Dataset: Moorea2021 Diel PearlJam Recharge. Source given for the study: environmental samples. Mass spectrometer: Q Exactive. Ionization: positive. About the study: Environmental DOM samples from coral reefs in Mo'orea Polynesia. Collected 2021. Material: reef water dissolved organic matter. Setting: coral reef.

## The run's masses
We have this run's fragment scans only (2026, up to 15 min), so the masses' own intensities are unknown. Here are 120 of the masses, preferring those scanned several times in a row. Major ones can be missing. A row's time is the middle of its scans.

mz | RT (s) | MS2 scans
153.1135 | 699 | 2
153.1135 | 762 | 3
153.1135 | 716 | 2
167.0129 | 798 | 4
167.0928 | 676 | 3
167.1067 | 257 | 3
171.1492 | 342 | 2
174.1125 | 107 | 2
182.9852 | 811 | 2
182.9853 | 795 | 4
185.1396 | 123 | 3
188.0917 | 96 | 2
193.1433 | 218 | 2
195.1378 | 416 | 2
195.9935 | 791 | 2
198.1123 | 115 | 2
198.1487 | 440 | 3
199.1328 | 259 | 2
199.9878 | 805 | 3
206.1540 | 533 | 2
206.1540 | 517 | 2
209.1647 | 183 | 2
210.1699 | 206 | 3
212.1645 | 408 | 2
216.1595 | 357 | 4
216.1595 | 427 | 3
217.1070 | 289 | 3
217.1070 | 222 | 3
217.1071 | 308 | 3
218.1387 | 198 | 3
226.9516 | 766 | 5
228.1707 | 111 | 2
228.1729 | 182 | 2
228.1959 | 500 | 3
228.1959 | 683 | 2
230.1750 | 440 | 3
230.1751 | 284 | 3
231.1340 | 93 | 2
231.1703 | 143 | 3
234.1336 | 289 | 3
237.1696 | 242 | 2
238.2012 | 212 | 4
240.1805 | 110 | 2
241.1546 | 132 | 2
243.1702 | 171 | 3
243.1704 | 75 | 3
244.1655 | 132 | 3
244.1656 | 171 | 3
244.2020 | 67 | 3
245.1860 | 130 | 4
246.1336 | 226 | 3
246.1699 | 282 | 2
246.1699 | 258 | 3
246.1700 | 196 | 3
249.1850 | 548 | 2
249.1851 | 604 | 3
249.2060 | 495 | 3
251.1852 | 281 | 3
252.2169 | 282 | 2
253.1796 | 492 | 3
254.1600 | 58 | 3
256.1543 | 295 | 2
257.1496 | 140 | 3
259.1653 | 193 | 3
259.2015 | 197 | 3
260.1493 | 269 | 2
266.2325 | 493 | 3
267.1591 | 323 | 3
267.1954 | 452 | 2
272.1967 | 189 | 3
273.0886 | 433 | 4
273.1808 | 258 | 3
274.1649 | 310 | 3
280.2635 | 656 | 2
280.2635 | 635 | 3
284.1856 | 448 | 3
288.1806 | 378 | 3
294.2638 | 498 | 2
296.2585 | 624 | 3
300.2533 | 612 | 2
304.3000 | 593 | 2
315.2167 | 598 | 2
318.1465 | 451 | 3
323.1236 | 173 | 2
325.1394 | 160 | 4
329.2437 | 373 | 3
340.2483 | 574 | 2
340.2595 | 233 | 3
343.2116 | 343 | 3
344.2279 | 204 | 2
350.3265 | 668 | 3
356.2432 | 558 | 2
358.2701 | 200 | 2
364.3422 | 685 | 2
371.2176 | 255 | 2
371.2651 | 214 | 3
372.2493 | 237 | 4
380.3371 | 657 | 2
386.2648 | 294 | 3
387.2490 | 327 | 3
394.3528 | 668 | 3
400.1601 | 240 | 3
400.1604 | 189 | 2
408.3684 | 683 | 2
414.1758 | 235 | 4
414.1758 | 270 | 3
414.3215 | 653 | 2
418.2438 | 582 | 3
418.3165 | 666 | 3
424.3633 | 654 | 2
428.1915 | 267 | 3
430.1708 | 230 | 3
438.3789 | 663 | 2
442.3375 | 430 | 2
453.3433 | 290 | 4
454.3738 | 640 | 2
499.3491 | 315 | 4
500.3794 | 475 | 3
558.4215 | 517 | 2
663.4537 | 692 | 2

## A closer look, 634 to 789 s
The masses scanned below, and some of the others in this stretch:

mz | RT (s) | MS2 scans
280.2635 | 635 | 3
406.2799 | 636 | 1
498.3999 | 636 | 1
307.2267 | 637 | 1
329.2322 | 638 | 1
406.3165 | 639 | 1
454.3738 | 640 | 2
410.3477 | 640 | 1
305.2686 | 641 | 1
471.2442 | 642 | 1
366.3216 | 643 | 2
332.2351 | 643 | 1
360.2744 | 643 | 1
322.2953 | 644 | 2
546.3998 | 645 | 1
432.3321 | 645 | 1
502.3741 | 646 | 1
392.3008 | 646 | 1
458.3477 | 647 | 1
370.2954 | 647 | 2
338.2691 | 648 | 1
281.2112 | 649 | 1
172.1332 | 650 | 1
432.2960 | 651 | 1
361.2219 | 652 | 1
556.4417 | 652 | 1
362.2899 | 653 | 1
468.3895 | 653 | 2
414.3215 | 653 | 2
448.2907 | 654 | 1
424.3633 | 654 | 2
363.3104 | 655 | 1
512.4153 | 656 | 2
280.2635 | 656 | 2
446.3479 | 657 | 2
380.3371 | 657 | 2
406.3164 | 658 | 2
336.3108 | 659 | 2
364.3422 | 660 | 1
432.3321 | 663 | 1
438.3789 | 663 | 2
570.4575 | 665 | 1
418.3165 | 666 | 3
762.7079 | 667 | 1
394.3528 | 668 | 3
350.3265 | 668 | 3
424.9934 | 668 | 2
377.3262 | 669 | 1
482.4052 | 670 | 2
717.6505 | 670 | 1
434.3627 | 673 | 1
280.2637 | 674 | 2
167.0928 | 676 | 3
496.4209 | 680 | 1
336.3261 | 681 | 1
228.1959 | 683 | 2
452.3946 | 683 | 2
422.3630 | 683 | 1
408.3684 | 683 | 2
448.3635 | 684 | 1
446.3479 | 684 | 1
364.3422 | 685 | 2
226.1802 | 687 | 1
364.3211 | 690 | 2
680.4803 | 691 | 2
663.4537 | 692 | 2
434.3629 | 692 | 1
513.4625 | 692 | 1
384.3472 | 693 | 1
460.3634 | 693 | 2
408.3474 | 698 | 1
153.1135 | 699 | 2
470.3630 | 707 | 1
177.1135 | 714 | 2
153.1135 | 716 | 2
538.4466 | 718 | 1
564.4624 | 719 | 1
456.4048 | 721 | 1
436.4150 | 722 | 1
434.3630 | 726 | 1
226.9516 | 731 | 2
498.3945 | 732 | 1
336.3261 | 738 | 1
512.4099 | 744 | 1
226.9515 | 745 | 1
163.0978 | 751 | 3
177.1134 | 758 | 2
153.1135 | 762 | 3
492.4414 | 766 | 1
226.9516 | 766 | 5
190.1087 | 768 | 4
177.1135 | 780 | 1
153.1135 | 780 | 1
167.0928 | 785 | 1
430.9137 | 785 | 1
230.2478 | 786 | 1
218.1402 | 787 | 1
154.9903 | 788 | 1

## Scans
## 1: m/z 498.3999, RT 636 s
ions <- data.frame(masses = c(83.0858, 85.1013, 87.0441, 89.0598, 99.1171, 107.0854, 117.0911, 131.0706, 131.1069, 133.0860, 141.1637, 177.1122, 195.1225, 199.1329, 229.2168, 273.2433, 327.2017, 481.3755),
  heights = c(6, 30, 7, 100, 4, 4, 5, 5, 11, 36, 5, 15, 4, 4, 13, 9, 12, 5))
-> Tentatively CCCCCCCCCCCOCCOCCOCCOCCOCCOCCOCCO or a related isomer (C25H52O8, [M+NH4]+). Class: Organooxygen compounds.
Peak assignments: m/z 327.2017 C14H31O8+ | m/z 273.2433 C16H33O3+ | m/z 229.2168 C14H29O2+ | m/z 199.1329 C11H19O3+ | m/z 195.1225 C8H19O5+ | m/z 177.1122 C8H17O4+ | m/z 141.1637 C10H21+ | m/z 133.0860 C6H13O3+ | m/z 131.1069 C7H15O2+ | m/z 131.0706 C6H11O3+ | m/z 117.0911 C6H13O2+ | m/z 89.0598 C4H9O2+ | m/z 87.0441 C4H7O2+ | m/z 85.1013 C6H13+ | m/z 83.0858 C6H11+

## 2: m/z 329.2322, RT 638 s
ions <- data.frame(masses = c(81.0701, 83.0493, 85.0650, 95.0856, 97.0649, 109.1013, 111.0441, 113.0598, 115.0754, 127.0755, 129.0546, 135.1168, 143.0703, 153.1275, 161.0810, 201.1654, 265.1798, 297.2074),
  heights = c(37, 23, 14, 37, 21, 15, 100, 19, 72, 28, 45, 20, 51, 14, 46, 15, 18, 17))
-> Likely formula C18H32O5 ([M+H]+, ion C18H33O5+).
Peak assignments: m/z 265.1798 C16H25O3+ | m/z 161.0810 C7H13O4+ | m/z 153.1275 C10H17O+ | m/z 143.0703 C7H11O3+ | m/z 135.1168 C10H15+ | m/z 129.0546 C6H9O3+ | m/z 127.0755 C7H11O2+ | m/z 115.0754 C6H11O2+ | m/z 113.0598 C6H9O2+ | m/z 111.0441 C6H7O2+ | m/z 109.1013 C8H13+ | m/z 97.0649 C6H9O+ | m/z 95.0856 C7H11+ | m/z 85.0650 C5H9O+ | m/z 83.0493 C5H7O+ | m/z 81.0701 C6H9+

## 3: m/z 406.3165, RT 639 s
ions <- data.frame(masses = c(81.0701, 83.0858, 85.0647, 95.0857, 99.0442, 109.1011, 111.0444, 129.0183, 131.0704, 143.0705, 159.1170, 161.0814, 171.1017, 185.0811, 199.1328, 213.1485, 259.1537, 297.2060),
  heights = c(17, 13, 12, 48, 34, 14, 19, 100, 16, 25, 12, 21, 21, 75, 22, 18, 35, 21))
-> Likely formula C21H40O6 ([M+NH4]+, ion C21H44NO6+). Class: Fatty Acyls. This scan alone may not settle the call.
Possible structures for C21H40O6 [M+NH4]+ (probability): CCCCOCCOCCOC(=O)CCCCCCCCCCCC(=O)O (in silico) 0.15 | none of these 0.85
Peak assignments: m/z 213.1485 C12H21O3+ | m/z 199.1328 C11H19O3+ | m/z 185.0811 C9H13O4+ | m/z 171.1017 C9H15O3+ | m/z 161.0814 C7H13O4+ | m/z 159.1170 C12H15+ | m/z 143.0705 C7H11O3+ | m/z 131.0704 C6H11O3+ | m/z 129.0183 C5H5O4+ | m/z 111.0444 C6H7O2+ | m/z 109.1011 C8H13+ | m/z 99.0442 C5H7O2+ | m/z 95.0857 C7H11+ | m/z 85.0647 C5H9O+ | m/z 83.0858 C6H11+ | m/z 81.0701 C6H9+

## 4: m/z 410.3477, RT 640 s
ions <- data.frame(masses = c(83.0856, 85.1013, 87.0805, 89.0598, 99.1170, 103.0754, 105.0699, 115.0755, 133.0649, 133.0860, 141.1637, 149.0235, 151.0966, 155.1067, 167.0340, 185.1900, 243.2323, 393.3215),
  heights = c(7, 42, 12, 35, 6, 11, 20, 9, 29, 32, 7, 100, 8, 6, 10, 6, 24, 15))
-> Likely formula C21H44O6 ([M+NH4]+, ion C21H48NO6+).
Peak assignments: m/z 393.3215 C21H45O6+ loss of NH3 | m/z 185.1900 C12H25O+ | m/z 155.1067 C9H15O2+ | m/z 151.0966 C6H15O4+ | m/z 141.1637 C10H21+ | m/z 133.0649 C9H9O+ | m/z 115.0755 C6H11O2+ | m/z 105.0699 C8H9+ | m/z 103.0754 C5H11O2+ | m/z 99.1170 C7H15+ | m/z 87.0805 C5H11O+ | m/z 85.1013 C6H13+ | m/z 83.0856 C6H11+

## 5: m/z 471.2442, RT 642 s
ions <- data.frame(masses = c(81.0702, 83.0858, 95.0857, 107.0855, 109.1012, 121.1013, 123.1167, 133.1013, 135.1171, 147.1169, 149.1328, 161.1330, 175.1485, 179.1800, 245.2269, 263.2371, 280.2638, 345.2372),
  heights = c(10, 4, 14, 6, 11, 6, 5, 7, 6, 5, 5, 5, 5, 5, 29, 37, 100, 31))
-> By mass alone: 161.1330 C12H17+, 147.1169 C11H15+, 135.1171 C10H15+, 133.1013 C10H13+, 123.1167 C9H15+, 121.1013 C9H13+, 109.1012 C8H13+, 107.0855 C8H11+, 95.0857 C7H11+, 81.0702 C6H9+. No confident formula. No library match.

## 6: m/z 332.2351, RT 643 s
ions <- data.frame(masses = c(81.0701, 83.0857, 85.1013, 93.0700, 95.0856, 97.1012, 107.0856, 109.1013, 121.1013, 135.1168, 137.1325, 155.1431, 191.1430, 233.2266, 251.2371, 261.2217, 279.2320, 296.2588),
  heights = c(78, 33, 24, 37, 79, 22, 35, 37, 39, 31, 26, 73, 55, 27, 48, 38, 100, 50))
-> Losses from the precursor: HCl to 296.2588. By mass alone: 155.1431 C10H19O+, 137.1325 C10H17+, 135.1168 C10H15+, 121.1013 C9H13+, 109.1013 C8H13+, 107.0856 C8H11+, 97.1012 C7H13+, 95.0856 C7H11+, 93.0700 C7H9+, 85.1013 C6H13+, 83.0857 C6H11+, 81.0701 C6H9+. No confident formula. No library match.

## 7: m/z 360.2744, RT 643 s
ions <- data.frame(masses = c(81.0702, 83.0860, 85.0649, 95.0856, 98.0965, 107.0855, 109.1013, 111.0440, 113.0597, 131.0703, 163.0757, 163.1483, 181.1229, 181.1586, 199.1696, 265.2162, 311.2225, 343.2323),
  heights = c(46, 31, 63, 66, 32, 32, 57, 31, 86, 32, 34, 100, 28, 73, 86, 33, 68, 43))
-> The ion is C19H38NO5+.
Peak assignments: m/z 311.2225 C18H31O4+ | m/z 265.2162 C17H29O2+ | m/z 199.1696 C12H23O2+ | m/z 181.1586 C12H21O+ | m/z 181.1229 C11H17O2+ | m/z 163.1483 C12H19+ | m/z 163.0757 C10H11O2+ | m/z 131.0703 C6H11O3+ | m/z 113.0597 C6H9O2+ | m/z 111.0440 C6H7O2+ | m/z 109.1013 C8H13+ | m/z 107.0855 C8H11+ | m/z 95.0856 C7H11+ | m/z 85.0649 C5H9O+ | m/z 83.0860 C6H11+ | m/z 81.0702 C6H9+

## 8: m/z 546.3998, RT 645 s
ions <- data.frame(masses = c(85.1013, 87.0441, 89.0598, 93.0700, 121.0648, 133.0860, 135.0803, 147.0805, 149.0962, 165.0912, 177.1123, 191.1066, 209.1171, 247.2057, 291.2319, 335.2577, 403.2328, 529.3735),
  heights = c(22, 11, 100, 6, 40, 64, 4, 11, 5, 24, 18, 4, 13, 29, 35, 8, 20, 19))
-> Tentatively CCCCCCCCCc1ccc(OCCOCCOCCOCCOCCOCCOCCO)cc1 or a related isomer (C29H52O8, [M+NH4]+). Class: Benzene and substituted derivatives.
Possible structures for C29H52O8 [M+NH4]+ (probability): CCCCCCCCCc1ccc(OCCOCCOCCOCCOCCOCCOCCO)cc1 0.22 | CCCCCCC(C)(C)c1ccc(OCCOCCOCCOCCOCCOCCOCCO)cc1 0.18 | none of these 0.60
Peak assignments: m/z 529.3735 C29H53O8+ loss of NH3 | m/z 403.2328 C20H35O8+ | m/z 291.2319 C19H31O2+ | m/z 247.2057 C17H27O+ | m/z 209.1171 C12H17O3+ | m/z 191.1066 C12H15O2+ | m/z 165.0912 C10H13O2+ | m/z 149.0962 C10H13O+ | m/z 147.0805 C10H11O+ | m/z 121.0648 C8H9O+ | m/z 93.0700 C7H9+ | m/z 87.0441 C4H7O2+ | m/z 85.1013 C6H13+

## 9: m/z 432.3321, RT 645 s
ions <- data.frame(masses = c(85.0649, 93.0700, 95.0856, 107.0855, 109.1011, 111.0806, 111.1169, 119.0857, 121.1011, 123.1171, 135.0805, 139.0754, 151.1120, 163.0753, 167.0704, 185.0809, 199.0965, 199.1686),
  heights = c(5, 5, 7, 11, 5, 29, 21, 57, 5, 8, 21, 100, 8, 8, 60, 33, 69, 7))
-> Tentative composition C23H46NO6+. This ion alone may not settle the call.
Peak assignments: m/z 199.1686 C12H23O2+ | m/z 199.0965 C10H15O4+ | m/z 185.0809 C9H13O4+ | m/z 167.0704 C9H11O3+ | m/z 163.0753 C10H11O2+ | m/z 151.1120 C10H15O+ | m/z 139.0754 C8H11O2+ | m/z 135.0805 C9H11O+ | m/z 123.1171 C9H15+ | m/z 121.1011 C9H13+ | m/z 119.0857 C9H11+ | m/z 111.1169 C8H15+ | m/z 111.0806 C7H11O+ | m/z 109.1011 C8H13+ | m/z 107.0855 C8H11+ | m/z 95.0856 C7H11+ | m/z 93.0700 C7H9+ | m/z 85.0649 C5H9O+

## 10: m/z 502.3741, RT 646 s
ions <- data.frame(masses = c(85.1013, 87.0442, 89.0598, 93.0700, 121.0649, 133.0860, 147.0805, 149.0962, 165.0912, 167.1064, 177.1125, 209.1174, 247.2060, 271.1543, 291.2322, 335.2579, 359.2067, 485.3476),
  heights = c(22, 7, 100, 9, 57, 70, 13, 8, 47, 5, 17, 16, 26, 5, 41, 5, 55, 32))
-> Likely formula C27H48O7 ([M+NH4]+, ion C27H52NO7+). Class: Benzene and substituted derivatives.
Possible structures for C27H48O7 [M+NH4]+ (probability): CCCCCCC(C)(C)c1ccc(OCCOCCOCCOCCOCCOCCO)cc1 0.21 | CCCCCCCCCc1ccc(OCCOCCOCCOCCOCCOCCO)cc1 0.14 | none of these 0.65
Peak assignments: m/z 485.3476 C27H49O7+ loss of NH3 | m/z 359.2067 C18H31O7+ | m/z 271.1543 C14H23O5+ | m/z 247.2060 C17H27O+ | m/z 209.1174 C12H17O3+ | m/z 167.1064 C10H15O2+ | m/z 165.0912 C10H13O2+ | m/z 149.0962 C10H13O+ | m/z 147.0805 C10H11O+ | m/z 121.0649 C8H9O+ | m/z 93.0700 C7H9+ | m/z 87.0442 C4H7O2+ | m/z 85.1013 C6H13+

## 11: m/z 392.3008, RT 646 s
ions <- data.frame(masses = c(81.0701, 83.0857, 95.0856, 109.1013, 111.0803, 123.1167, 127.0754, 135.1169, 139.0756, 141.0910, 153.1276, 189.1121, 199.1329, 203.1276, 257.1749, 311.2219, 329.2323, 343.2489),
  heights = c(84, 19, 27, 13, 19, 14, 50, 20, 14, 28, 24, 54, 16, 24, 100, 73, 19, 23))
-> Likely formula C20H38O6 ([M+NH4]+, ion C20H42NO6+). Class: Fatty Acyls.
Peak assignments: m/z 343.2489 C19H35O5+ | m/z 329.2323 C18H33O5+ | m/z 311.2219 C18H31O4+ | m/z 203.1276 C10H19O4+ | m/z 199.1329 C11H19O3+ | m/z 189.1121 C9H17O4+ | m/z 153.1276 C10H17O+ | m/z 141.0910 C8H13O2+ | m/z 139.0756 C8H11O2+ | m/z 135.1169 C10H15+ | m/z 127.0754 C7H11O2+ | m/z 123.1167 C9H15+ | m/z 111.0803 C7H11O+ | m/z 109.1013 C8H13+ | m/z 95.0856 C7H11+ | m/z 83.0857 C6H11+ | m/z 81.0701 C6H9+

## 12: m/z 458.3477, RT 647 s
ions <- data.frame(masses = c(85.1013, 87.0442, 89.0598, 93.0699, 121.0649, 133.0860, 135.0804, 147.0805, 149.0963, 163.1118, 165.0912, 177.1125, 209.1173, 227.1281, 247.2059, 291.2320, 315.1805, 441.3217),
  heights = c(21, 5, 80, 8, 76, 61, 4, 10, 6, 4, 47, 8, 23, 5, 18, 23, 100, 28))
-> Likely formula C25H44O6 ([M+NH4]+, ion C25H48NO6+). Class: Benzene and substituted derivatives.
Possible structures for C25H44O6 [M+NH4]+ (probability): CCCCCCC(C)(C)c1ccc(OCCOCCOCCOCCOCCO)cc1 0.28 | CCCCCCCCCc1ccc(OCCOCCOCCOCCOCCO)cc1 0.14 | none of these 0.58
Peak assignments: m/z 441.3217 C25H45O6+ loss of NH3 | m/z 315.1805 C16H27O6+ | m/z 247.2059 C17H27O+ | m/z 227.1281 C12H19O4+ | m/z 209.1173 C12H17O3+ | m/z 165.0912 C10H13O2+ | m/z 149.0963 C10H13O+ | m/z 147.0805 C10H11O+ | m/z 121.0649 C8H9O+ | m/z 93.0699 C7H9+ | m/z 87.0442 C4H7O2+ | m/z 85.1013 C6H13+

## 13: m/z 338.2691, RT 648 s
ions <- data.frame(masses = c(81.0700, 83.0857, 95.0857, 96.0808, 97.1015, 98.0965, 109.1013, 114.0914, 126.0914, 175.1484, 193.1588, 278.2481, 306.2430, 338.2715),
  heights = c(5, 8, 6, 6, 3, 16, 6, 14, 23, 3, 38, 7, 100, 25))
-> Likely formula C20H35NO3 ([M+H]+, ion C20H36NO3+).
Peak assignments: m/z 338.2715 C20H36NO3+ (precursor) | m/z 306.2430 C19H32NO2+ loss of CH4O | m/z 278.2481 C18H32NO+ loss of C2H4O2 | m/z 193.1588 C13H21O+ | m/z 126.0914 C7H12NO+ | m/z 114.0914 C6H12NO+ | m/z 109.1013 C8H13+ | m/z 98.0965 C6H12N+ | m/z 96.0808 C6H10N+ | m/z 95.0857 C7H11+ | m/z 83.0857 C6H11+ | m/z 81.0700 C6H9+

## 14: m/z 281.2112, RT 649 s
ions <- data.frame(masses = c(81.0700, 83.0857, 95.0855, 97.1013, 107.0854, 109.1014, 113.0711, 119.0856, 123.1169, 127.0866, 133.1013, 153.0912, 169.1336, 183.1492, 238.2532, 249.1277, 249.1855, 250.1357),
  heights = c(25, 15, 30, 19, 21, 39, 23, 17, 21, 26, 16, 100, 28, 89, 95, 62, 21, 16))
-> Losses from the precursor: CH4O to 249.1855. By mass alone: 153.0912 C9H13O2+, 133.1013 C10H13+, 123.1169 C9H15+, 119.0856 C9H11+, 109.1014 C8H13+, 107.0854 C8H11+, 97.1013 C7H13+, 95.0855 C7H11+, 83.0857 C6H11+, 81.0700 C6H9+. No confident formula. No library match.

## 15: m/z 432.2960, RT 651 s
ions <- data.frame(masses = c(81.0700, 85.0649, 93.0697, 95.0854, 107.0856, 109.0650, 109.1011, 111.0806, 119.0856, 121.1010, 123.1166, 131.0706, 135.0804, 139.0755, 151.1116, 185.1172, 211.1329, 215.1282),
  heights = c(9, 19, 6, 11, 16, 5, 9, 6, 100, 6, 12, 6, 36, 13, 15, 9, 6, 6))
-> Tentative composition C22H42NO7+.
Peak assignments: m/z 215.1282 C11H19O4+ | m/z 211.1329 C12H19O3+ | m/z 185.1172 C10H17O3+ | m/z 151.1116 C10H15O+ | m/z 139.0755 C8H11O2+ | m/z 135.0804 C9H11O+ | m/z 131.0706 C6H11O3+ | m/z 123.1166 C9H15+ | m/z 121.1010 C9H13+ | m/z 119.0856 C9H11+ | m/z 111.0806 C7H11O+ | m/z 109.1011 C8H13+ | m/z 109.0650 C7H9O+ | m/z 107.0856 C8H11+ | m/z 95.0854 C7H11+ | m/z 93.0697 C7H9+ | m/z 85.0649 C5H9O+ | m/z 81.0700 C6H9+

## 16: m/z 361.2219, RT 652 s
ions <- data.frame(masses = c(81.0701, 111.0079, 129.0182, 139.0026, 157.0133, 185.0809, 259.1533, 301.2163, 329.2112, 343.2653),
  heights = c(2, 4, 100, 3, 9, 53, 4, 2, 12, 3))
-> [M+H]+ of C18H32O7; probably Tributyl citrate, CCCCOC(=O)CC(O)(CC(=O)OCCCC)C(=O)OCCCC or a near isomer.
Possible structures for C18H32O7 [M+H]+ (probability): Tributyl citrate, CCCCOC(=O)CC(O)(CC(=O)OCCCC)C(=O)OCCCC 0.44 | tris(2-methylpropyl) 2-hydroxypropane-1,2,3-tricarboxylate, CC(C)COC(=O)CC(O)(CC(=O)OCC(C)C)C(=O)OCC(C)C 0.11 | 5-hexoxy-3-hexoxycarbonyl-3-hydroxy-5-oxopentanoic acid, CCCCCCOC(=O)CC(O)(CC(=O)O)C(=O)OCCCCCC 0.07 | CCCCCCOC(=O)CC(O)(CC(=O)OCCCCCC)C(=O)O 0.06 | tributyl 1-hydroxypropane-1,2,3-tricarboxylate, CCCCOC(=O)CC(C(=O)OCCCC)C(O)C(=O)OCCCC 0.05 | none of these 0.27
Peak assignments: m/z 259.1533 C13H23O5+ | m/z 185.0809 C9H13O4+ | m/z 157.0133 C6H5O5+ | m/z 129.0182 C5H5O4+ | m/z 111.0079 C5H3O3+

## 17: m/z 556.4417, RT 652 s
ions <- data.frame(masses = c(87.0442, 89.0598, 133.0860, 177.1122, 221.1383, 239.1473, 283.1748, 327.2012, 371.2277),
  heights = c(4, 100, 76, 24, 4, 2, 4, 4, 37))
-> [M+NH4]+ of C28H58O9; probably Octaethylene glycol monododecyl ether, CCCCCCCCCCCCOCCOCCOCCOCCOCCOCCOCCOCCO or a near isomer. Class: Organooxygen compounds.
Peak assignments: m/z 371.2277 C16H35O9+ | m/z 283.1748 C12H27O7+ | m/z 177.1122 C8H17O4+ | m/z 133.0860 C6H13O3+ | m/z 89.0598 C4H9O2+ | m/z 87.0442 C4H7O2+

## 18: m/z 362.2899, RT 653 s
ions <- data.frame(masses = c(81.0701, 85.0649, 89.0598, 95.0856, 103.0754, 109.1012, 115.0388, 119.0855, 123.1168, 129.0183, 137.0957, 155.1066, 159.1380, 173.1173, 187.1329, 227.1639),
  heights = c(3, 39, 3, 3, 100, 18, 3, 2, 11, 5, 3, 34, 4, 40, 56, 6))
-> Likely formula C19H36O5 ([M+NH4]+, ion C19H40NO5+).
Peak assignments: m/z 187.1329 C10H19O3+ | m/z 173.1173 C9H17O3+ | m/z 159.1380 C9H19O2+ | m/z 155.1066 C9H15O2+ | m/z 129.0183 C5H5O4+ | m/z 123.1168 C9H15+ | m/z 109.1012 C8H13+ | m/z 103.0754 C5H11O2+ | m/z 85.0649 C5H9O+

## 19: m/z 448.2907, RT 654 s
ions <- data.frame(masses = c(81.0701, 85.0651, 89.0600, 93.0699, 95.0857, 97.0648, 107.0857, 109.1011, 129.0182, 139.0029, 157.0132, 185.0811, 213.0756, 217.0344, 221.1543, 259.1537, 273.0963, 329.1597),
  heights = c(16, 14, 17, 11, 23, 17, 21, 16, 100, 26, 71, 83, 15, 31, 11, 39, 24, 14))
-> Tentative composition C22H42NO8+.
Peak assignments: m/z 259.1537 C13H23O5+ | m/z 221.1543 C14H21O2+ | m/z 217.0344 C8H9O7+ | m/z 213.0756 C10H13O5+ | m/z 185.0811 C9H13O4+ | m/z 157.0132 C6H5O5+ | m/z 129.0182 C5H5O4+ | m/z 109.1011 C8H13+ | m/z 107.0857 C8H11+ | m/z 97.0648 C6H9O+ | m/z 95.0857 C7H11+ | m/z 93.0699 C7H9+ | m/z 89.0600 C4H9O2+ | m/z 85.0651 C5H9O+ | m/z 81.0701 C6H9+

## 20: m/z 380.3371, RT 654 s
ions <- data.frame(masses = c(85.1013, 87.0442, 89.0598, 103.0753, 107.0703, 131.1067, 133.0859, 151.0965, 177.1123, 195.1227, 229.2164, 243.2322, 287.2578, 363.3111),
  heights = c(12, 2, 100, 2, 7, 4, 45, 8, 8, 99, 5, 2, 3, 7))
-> Tentatively 3,6,9,12-Tetraoxatetracosan-1-ol, CCCCCCCCCCCCOCCOCCOCCOCCO or a related isomer (C20H42O5, [M+NH4]+). Class: Organooxygen compounds.
Peak assignments: m/z 363.3111 C20H43O5+ loss of NH3 | m/z 195.1227 C8H19O5+ | m/z 151.0965 C6H15O4+ | m/z 131.1067 C7H15O2+ | m/z 107.0703 C4H11O3+ | m/z 85.1013 C6H13+

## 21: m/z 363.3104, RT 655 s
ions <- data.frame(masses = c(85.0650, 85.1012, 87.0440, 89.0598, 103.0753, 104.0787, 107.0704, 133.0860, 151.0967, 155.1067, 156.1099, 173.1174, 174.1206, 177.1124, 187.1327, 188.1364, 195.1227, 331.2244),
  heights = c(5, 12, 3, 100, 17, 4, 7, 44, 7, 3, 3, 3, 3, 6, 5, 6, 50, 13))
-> Appears at about the same time as scan 20, and the two masses fit one molecule, C20H42O5, as [M+NH4]+ there and [M+H]+ here. Tentatively 3,6,9,12-Tetraoxatetracosan-1-ol, CCCCCCCCCCCCOCCOCCOCCOCCO or a related isomer (C20H42O5, [M+H]+). Class: Organooxygen compounds.
Possible structures for C20H42O5 [M+H]+ (probability): 3,6,9,12-Tetraoxatetracosan-1-ol, CCCCCCCCCCCCOCCOCCOCCOCCO 0.29 | 2-[2-[2-[2-(3-methylundecoxy)ethoxy]ethoxy]ethoxy]ethanol, CCCCCCCCC(C)CCOCCOCCOCCOCCO 0.03 | none of these 0.68
Peak assignments: m/z 195.1227 C8H19O5+ | m/z 187.1327 C10H19O3+ | m/z 151.0967 C6H15O4+ | m/z 107.0704 C4H11O3+ | m/z 103.0753 C5H11O2+ | m/z 85.1012 C6H13+ | m/z 85.0650 C5H9O+

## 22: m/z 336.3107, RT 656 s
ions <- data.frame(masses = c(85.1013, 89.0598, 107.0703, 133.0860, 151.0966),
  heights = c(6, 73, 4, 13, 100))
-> [M+NH4]+ of C18H38O4; probably Triethylene Glycol Monododecyl Ether, CCCCCCCCCCCCOCCOCCOCCO or a near isomer.
Peak assignments: m/z 151.0966 C6H15O4+ | m/z 107.0703 C4H11O3+ | m/z 85.1013 C6H13+

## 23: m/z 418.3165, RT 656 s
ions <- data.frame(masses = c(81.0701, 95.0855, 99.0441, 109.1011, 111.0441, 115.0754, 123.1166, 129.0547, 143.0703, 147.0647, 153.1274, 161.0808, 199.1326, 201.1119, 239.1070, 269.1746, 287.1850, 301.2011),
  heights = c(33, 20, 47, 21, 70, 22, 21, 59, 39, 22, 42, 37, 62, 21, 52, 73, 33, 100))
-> Likely formula C22H40O6 ([M+NH4]+, ion C22H44NO6+).
Peak assignments: m/z 301.2011 C16H29O5+ | m/z 287.1850 C15H27O5+ | m/z 201.1119 C10H17O4+ | m/z 199.1326 C11H19O3+ | m/z 161.0808 C7H13O4+ | m/z 153.1274 C10H17O+ | m/z 147.0647 C6H11O4+ | m/z 143.0703 C7H11O3+ | m/z 129.0547 C6H9O3+ | m/z 123.1166 C9H15+ | m/z 115.0754 C6H11O2+ | m/z 111.0441 C6H7O2+ | m/z 109.1011 C8H13+ | m/z 99.0441 C5H7O2+ | m/z 95.0855 C7H11+ | m/z 81.0701 C6H9+

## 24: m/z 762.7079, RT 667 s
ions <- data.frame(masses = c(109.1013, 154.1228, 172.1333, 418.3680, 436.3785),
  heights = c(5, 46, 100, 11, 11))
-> By mass alone: 172.1333 C9H18NO2+, 154.1228 C9H16NO+, 109.1013 C8H13+. No confident formula. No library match.

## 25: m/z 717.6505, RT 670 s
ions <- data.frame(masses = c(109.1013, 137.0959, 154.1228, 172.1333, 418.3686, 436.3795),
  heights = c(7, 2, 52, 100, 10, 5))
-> Precursor ion composition C45H85N2O4+; no structure assigned.
Peak assignments: m/z 436.3795 C27H50NO3+ | m/z 418.3686 C27H48NO2+ | m/z 172.1333 C9H18NO2+ | m/z 154.1228 C9H16NO+ | m/z 109.1013 C8H13+

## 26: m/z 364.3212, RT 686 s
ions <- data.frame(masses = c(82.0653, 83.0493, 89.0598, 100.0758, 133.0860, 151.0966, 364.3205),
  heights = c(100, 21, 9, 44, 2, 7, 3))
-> The ion is C23H42NO2+.
Peak assignments: m/z 364.3205 C23H42NO2+ (precursor) | m/z 100.0758 C5H10NO+ | m/z 83.0493 C5H7O+ | m/z 82.0653 C5H8N+

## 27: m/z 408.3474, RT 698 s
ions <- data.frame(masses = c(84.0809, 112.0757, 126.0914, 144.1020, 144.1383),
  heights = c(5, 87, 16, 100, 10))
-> The ion is C25H46NO3+.
Peak assignments: m/z 144.1383 C8H18NO+ | m/z 144.1020 C7H14NO2+ | m/z 126.0914 C7H12NO+ | m/z 112.0757 C6H10NO+ | m/z 84.0809 C5H10N+

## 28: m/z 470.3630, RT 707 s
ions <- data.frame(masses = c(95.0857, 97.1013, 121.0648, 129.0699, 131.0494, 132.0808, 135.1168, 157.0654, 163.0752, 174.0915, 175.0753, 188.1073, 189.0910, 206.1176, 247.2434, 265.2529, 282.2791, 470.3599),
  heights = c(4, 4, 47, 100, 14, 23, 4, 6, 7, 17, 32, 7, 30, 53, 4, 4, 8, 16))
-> Tentative composition C30H48NO3+.
Peak assignments: m/z 470.3599 C30H48NO3+ (precursor) | m/z 282.2791 C18H36NO+ | m/z 206.1176 C12H16NO2+ | m/z 189.0910 C12H13O2+ | m/z 188.1073 C12H14NO+ | m/z 175.0753 C11H11O2+ | m/z 174.0915 C11H12NO+ | m/z 163.0752 C10H11O2+ | m/z 157.0654 C11H9O+ | m/z 132.0808 C9H10N+ | m/z 131.0494 C9H7O+ | m/z 129.0699 C10H9+ | m/z 121.0648 C8H9O+

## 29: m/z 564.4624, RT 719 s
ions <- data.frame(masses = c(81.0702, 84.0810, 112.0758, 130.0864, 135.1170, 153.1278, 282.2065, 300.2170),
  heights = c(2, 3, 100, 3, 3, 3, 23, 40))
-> The ion is C34H62NO5+.
Peak assignments: m/z 300.2170 C16H30NO4+ | m/z 282.2065 C16H28NO3+ | m/z 112.0758 C6H10NO+

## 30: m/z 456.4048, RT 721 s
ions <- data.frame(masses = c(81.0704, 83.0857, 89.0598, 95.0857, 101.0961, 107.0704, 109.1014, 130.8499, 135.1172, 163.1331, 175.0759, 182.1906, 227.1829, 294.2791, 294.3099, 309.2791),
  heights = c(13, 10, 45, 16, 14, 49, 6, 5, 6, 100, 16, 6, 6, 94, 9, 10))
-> Tentative composition C27H54NO4+.
Peak assignments: m/z 309.2791 C20H37O2+ | m/z 294.2791 C19H36NO+ | m/z 182.1906 C12H24N+ | m/z 163.1331 C8H19O3+ | m/z 135.1172 C10H15+ | m/z 109.1014 C8H13+ | m/z 107.0704 C4H11O3+ | m/z 101.0961 C6H13O+ | m/z 95.0857 C7H11+ | m/z 83.0857 C6H11+ | m/z 81.0704 C6H9+

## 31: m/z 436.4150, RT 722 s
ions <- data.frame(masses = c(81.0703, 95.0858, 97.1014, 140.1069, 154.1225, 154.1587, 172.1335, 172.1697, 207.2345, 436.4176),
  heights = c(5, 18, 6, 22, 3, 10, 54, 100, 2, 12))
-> The ion is C28H54NO2+.
Peak assignments: m/z 436.4176 C28H54NO2+ (precursor) | m/z 172.1697 C10H22NO+ | m/z 172.1335 C9H18NO2+ | m/z 154.1587 C10H20N+ | m/z 140.1069 C8H14NO+ | m/z 97.1014 C7H13+ | m/z 95.0858 C7H11+ | m/z 81.0703 C6H9+

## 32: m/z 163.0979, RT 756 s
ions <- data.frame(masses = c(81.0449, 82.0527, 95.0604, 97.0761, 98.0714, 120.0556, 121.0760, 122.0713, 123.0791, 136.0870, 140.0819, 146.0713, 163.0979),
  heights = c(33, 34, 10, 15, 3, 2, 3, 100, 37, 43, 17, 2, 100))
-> The ion is C8H11N4+.
Peak assignments: m/z 163.0979 C8H11N4+ (precursor) | m/z 136.0870 C7H10N3+ loss of HCN | m/z 123.0791 C6H9N3+• | m/z 122.0713 C6H8N3+ loss of C2H3N | m/z 97.0761 C5H9N2+ loss of C3H2N2 | m/z 95.0604 C5H7N2+ loss of C3H4N2 | m/z 81.0449 C4H5N2+ loss of C4H6N2

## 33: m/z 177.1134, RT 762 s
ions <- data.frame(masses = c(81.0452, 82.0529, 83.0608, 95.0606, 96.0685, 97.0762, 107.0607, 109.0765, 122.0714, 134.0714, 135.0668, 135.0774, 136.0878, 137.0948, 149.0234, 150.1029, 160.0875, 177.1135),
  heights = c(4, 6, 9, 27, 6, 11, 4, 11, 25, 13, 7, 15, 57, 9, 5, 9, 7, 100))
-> The ion is C9H13N4+.
Peak assignments: m/z 177.1135 C9H13N4+ (precursor) | m/z 160.0875 C9H10N3+ loss of NH3 | m/z 150.1029 C8H12N3+ loss of HCN | m/z 137.0948 C7H11N3+• | m/z 136.0878 C7H10N3+ loss of C2H3N | m/z 135.0668 C6H7N4+ loss of C3H6 | m/z 134.0714 C7H8N3+ loss of C2H5N | m/z 122.0714 C6H8N3+ loss of C3H5N | m/z 109.0765 C6H9N2+ loss of C3H4N2 | m/z 107.0607 C6H7N2+ loss of C3H6N2 | m/z 97.0762 C5H9N2+ loss of C4H4N2 | m/z 95.0606 C5H7N2+ loss of C4H6N2 | m/z 83.0608 C4H7N2+ loss of C5H6N2 | m/z 81.0452 C4H5N2+ loss of C5H8N2

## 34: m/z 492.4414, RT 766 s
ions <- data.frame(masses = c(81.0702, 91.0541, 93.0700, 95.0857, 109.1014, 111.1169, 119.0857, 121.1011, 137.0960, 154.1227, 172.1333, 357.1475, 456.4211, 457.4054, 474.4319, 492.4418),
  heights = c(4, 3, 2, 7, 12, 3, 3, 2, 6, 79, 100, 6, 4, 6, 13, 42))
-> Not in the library, but it fragments like FA 22:1 amide of gamma-aminobutyric acid offset by +68.0626 = +C5H8. Likely C31H57NO3, observed as [M+H]+. The formula is firmer than the structure.
Peak assignments: m/z 492.4418 C31H58NO3+ (precursor) | m/z 172.1333 C9H18NO2+ | m/z 154.1227 C9H16NO+ | m/z 121.1011 C9H13+ | m/z 111.1169 C8H15+ | m/z 109.1014 C8H13+ | m/z 95.0857 C7H11+ | m/z 93.0700 C7H9+ | m/z 81.0702 C6H9+

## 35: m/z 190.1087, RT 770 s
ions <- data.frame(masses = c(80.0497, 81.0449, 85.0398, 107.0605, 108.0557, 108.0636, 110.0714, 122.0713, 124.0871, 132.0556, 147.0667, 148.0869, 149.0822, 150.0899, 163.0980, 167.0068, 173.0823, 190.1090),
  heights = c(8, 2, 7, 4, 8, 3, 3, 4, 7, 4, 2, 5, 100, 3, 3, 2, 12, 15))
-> The ion is C9H12N5+.
Peak assignments: m/z 190.1090 C9H12N5+ (precursor) | m/z 173.0823 C9H9N4+ loss of NH3 | m/z 149.0822 C7H9N4+ loss of C2H3N | m/z 148.0869 C8H10N3+ loss of CH2N2 | m/z 132.0556 C7H6N3+ loss of C2H6N2 | m/z 124.0871 C6H10N3+ loss of C3H2N2 | m/z 108.0557 C5H6N3+ loss of C4H6N2 | m/z 107.0605 C6H7N2+ loss of C3H5N3 | m/z 80.0497 C5H6N+

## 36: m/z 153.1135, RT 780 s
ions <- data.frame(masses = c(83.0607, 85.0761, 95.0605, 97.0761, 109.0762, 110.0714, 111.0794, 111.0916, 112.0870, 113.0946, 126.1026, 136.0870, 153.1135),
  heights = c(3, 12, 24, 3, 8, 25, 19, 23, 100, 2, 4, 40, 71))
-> The ion is C7H13N4+.
Peak assignments: m/z 153.1135 C7H13N4+ (precursor) | m/z 136.0870 C7H10N3+ loss of NH3 | m/z 126.1026 C6H12N3+ loss of HCN | m/z 112.0870 C5H10N3+ loss of C2H3N | m/z 111.0916 C6H11N2+ loss of CH2N2 | m/z 110.0714 C5H8N3+ loss of C2H5N | m/z 109.0762 C6H9N2+ loss of CH4N2 | m/z 95.0605 C5H7N2+ loss of C2H6N2 | m/z 85.0761 C4H9N2+ loss of C3H4N2

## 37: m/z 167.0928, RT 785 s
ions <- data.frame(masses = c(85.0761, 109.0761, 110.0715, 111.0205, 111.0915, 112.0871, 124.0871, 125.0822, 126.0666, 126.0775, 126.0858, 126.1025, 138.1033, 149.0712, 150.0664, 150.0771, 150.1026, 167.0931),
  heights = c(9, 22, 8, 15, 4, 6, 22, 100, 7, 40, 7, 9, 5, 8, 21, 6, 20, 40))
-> Likely formula C7H10N4O ([M+H]+, ion C7H11N4O+).
Possible structures for C7H10N4O [M+H]+ (probability): N-(2-amino-6-methylpyrimidin-4-yl)acetamide, CC(=O)Nc1cc(C)nc(N)n1 0.10 | CC(=O)Nc1nnc(C)c(C)n1 (in silico) 0.05 | none of these 0.85
Peak assignments: m/z 167.0931 C7H11N4O+ (precursor) | m/z 150.0664 C7H8N3O+ loss of NH3 | m/z 126.0666 C5H8N3O+ loss of C2H3N | m/z 125.0822 C5H9N4+ loss of C2H2O | m/z 124.0871 C6H10N3+ loss of HNCO | m/z 112.0871 C5H10N3+ loss of C2HNO | m/z 111.0915 C6H11N2+ loss of CN2O | m/z 110.0715 C5H8N3+ loss of C2H3NO | m/z 109.0761 C6H9N2+ loss of CH2N2O | m/z 85.0761 C4H9N2+ loss of C3H2N2O

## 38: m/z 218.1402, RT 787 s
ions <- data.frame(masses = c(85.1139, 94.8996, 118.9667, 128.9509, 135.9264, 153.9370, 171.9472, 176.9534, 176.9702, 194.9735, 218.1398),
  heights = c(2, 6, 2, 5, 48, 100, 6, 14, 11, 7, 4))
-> Tentative composition C11H16N5+. This ion alone may not settle the call. Some main peaks are unassigned, so the spectrum may be mixed.

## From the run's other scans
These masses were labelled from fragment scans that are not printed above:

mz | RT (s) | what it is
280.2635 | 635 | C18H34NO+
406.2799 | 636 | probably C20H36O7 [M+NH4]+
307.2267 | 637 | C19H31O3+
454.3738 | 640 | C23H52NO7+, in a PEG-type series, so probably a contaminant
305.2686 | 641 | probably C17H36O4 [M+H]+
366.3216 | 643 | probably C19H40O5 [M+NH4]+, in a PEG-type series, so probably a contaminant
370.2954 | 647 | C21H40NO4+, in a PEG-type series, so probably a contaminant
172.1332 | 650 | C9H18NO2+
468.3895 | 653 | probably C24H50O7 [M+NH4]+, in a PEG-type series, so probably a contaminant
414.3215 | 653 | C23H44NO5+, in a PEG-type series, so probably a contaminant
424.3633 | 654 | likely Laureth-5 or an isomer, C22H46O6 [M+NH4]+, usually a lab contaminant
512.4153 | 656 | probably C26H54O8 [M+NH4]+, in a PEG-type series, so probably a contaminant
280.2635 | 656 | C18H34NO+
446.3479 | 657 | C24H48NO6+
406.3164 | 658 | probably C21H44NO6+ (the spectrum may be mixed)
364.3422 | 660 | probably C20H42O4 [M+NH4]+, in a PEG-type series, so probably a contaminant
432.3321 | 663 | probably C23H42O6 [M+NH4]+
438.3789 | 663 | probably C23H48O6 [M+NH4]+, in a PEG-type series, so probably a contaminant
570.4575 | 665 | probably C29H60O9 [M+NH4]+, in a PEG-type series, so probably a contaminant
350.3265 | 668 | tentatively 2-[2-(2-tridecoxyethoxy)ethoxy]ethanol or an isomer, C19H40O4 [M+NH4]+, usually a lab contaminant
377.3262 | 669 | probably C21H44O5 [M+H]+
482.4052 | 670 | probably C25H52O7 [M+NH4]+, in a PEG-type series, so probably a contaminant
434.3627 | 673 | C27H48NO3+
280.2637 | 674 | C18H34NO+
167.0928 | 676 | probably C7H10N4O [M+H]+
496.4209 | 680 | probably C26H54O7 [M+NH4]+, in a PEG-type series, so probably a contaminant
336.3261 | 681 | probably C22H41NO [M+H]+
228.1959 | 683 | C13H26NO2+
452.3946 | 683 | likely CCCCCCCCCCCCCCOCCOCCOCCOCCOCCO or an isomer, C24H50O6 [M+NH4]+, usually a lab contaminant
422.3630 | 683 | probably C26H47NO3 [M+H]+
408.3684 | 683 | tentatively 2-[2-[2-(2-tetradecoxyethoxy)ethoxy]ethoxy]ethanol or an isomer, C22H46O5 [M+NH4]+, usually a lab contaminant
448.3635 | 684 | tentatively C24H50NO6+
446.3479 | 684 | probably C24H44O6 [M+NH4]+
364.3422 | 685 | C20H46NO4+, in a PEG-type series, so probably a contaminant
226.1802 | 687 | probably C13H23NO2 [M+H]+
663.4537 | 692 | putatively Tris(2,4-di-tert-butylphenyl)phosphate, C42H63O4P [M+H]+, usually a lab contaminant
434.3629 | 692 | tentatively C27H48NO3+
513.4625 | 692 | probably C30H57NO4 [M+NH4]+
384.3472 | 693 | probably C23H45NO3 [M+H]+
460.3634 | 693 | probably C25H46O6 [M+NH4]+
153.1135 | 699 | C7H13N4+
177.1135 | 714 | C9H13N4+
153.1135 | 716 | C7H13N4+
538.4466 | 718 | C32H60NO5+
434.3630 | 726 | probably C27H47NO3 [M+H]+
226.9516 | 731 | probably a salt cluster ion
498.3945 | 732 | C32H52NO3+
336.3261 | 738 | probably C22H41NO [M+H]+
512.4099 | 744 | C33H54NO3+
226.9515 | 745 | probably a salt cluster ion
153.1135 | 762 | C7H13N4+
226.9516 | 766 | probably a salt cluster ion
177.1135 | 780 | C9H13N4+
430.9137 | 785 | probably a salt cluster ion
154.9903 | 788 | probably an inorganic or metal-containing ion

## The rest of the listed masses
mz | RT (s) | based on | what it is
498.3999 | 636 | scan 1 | tentatively CCCCCCCCCCCOCCOCCOCCOCCOCCOCCOCCO or an isomer, C25H52O8 [M+NH4]+, usually a lab contaminant
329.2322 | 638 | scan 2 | probably C18H32O5 [M+H]+
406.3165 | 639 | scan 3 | probably C21H40O6 [M+NH4]+
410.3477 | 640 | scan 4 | probably C21H44O6 [M+NH4]+, in a PEG-type series, so probably a contaminant
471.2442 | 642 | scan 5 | no label
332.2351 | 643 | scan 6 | no label
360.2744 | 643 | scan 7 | C19H38NO5+
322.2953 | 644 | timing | probably [M+NH4]+ of the molecule that gives 305.2686 (C17H36O4)
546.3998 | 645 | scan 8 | tentatively CCCCCCCCCc1ccc(OCCOCCOCCOCCOCCOCCOCCO)cc1 or an isomer, C29H52O8 [M+NH4]+, usually a lab contaminant
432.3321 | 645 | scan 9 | tentatively C23H46NO6+
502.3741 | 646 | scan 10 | probably C27H48O7 [M+NH4]+, in a PEG-type series, so probably a contaminant
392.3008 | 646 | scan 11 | probably C20H38O6 [M+NH4]+
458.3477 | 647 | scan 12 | probably C25H44O6 [M+NH4]+, in a PEG-type series, so probably a contaminant
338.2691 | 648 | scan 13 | probably C20H35NO3 [M+H]+
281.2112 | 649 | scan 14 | no label
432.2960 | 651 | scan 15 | tentatively C22H42NO7+
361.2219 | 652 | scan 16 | likely Tributyl citrate or an isomer, C18H32O7 [M+H]+, usually a lab contaminant
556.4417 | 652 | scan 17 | likely Octaethylene glycol monododecyl ether or an isomer, C28H58O9 [M+NH4]+, usually a lab contaminant
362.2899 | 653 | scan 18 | probably C19H36O5 [M+NH4]+
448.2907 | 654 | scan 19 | tentatively C22H42NO8+
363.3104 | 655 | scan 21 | tentatively 3,6,9,12-Tetraoxatetracosan-1-ol or an isomer, C20H42O5 [M+H]+, usually a lab contaminant
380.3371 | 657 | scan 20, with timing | probably [M+NH4]+ of the molecule that gives 363.3104 (tentatively 3,6,9,12-Tetraoxatetracosan-1-ol or an isomer), usually a lab contaminant
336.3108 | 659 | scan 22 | likely Triethylene Glycol Monododecyl Ether or an isomer, C18H38O4 [M+NH4]+, usually a lab contaminant
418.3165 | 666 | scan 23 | probably C22H40O6 [M+NH4]+
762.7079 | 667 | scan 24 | no label
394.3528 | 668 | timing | probably [M+NH4]+ of the molecule that gives 377.3262 (C21H44O5)
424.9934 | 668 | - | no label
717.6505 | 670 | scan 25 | C45H85N2O4+
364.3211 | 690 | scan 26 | C23H42NO2+
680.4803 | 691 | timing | probably [M+NH4]+ of the molecule that gives 663.4537 (putatively Tris(2,4-di-tert-butylphenyl)phosphate), usually a lab contaminant
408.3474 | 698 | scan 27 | C25H46NO3+
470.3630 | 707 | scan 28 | tentatively C30H48NO3+
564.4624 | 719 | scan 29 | C34H62NO5+
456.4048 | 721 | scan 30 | tentatively C27H54NO4+
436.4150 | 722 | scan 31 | C28H54NO2+
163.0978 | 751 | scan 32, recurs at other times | C8H11N4+ (perhaps background, or a peak's tail)
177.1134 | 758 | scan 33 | C9H13N4+
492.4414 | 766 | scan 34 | probably C31H57NO3 [M+H]+
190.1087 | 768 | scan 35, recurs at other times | C9H12N5+ (perhaps background, or a peak's tail)
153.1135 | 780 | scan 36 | C7H13N4+
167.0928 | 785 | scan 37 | probably C7H10N4O [M+H]+
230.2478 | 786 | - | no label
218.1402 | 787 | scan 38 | tentatively C11H16N5+ (the spectrum may be mixed)

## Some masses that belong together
- At 641 s, 2 masses probably come from one molecule, C17H36O4: 305.2686 [M+H]+ and 322.2953 [M+NH4]+.
- At 655 s, 2 masses probably come from one molecule, tentatively 3,6,9,12-Tetraoxatetracosan-1-ol or an isomer (C20H42O5), usually a lab contaminant: 363.3104 [M+H]+ and 380.3371 [M+NH4]+.
- At 669 s, 2 masses probably come from one molecule, C21H44O5: 377.3262 [M+H]+ and 394.3528 [M+NH4]+.
- At 692 s, 2 masses probably come from one molecule, putatively Tris(2,4-di-tert-butylphenyl)phosphate (C42H63O4P), usually a lab contaminant: 663.4537 [M+H]+ and 680.4803 [M+NH4]+.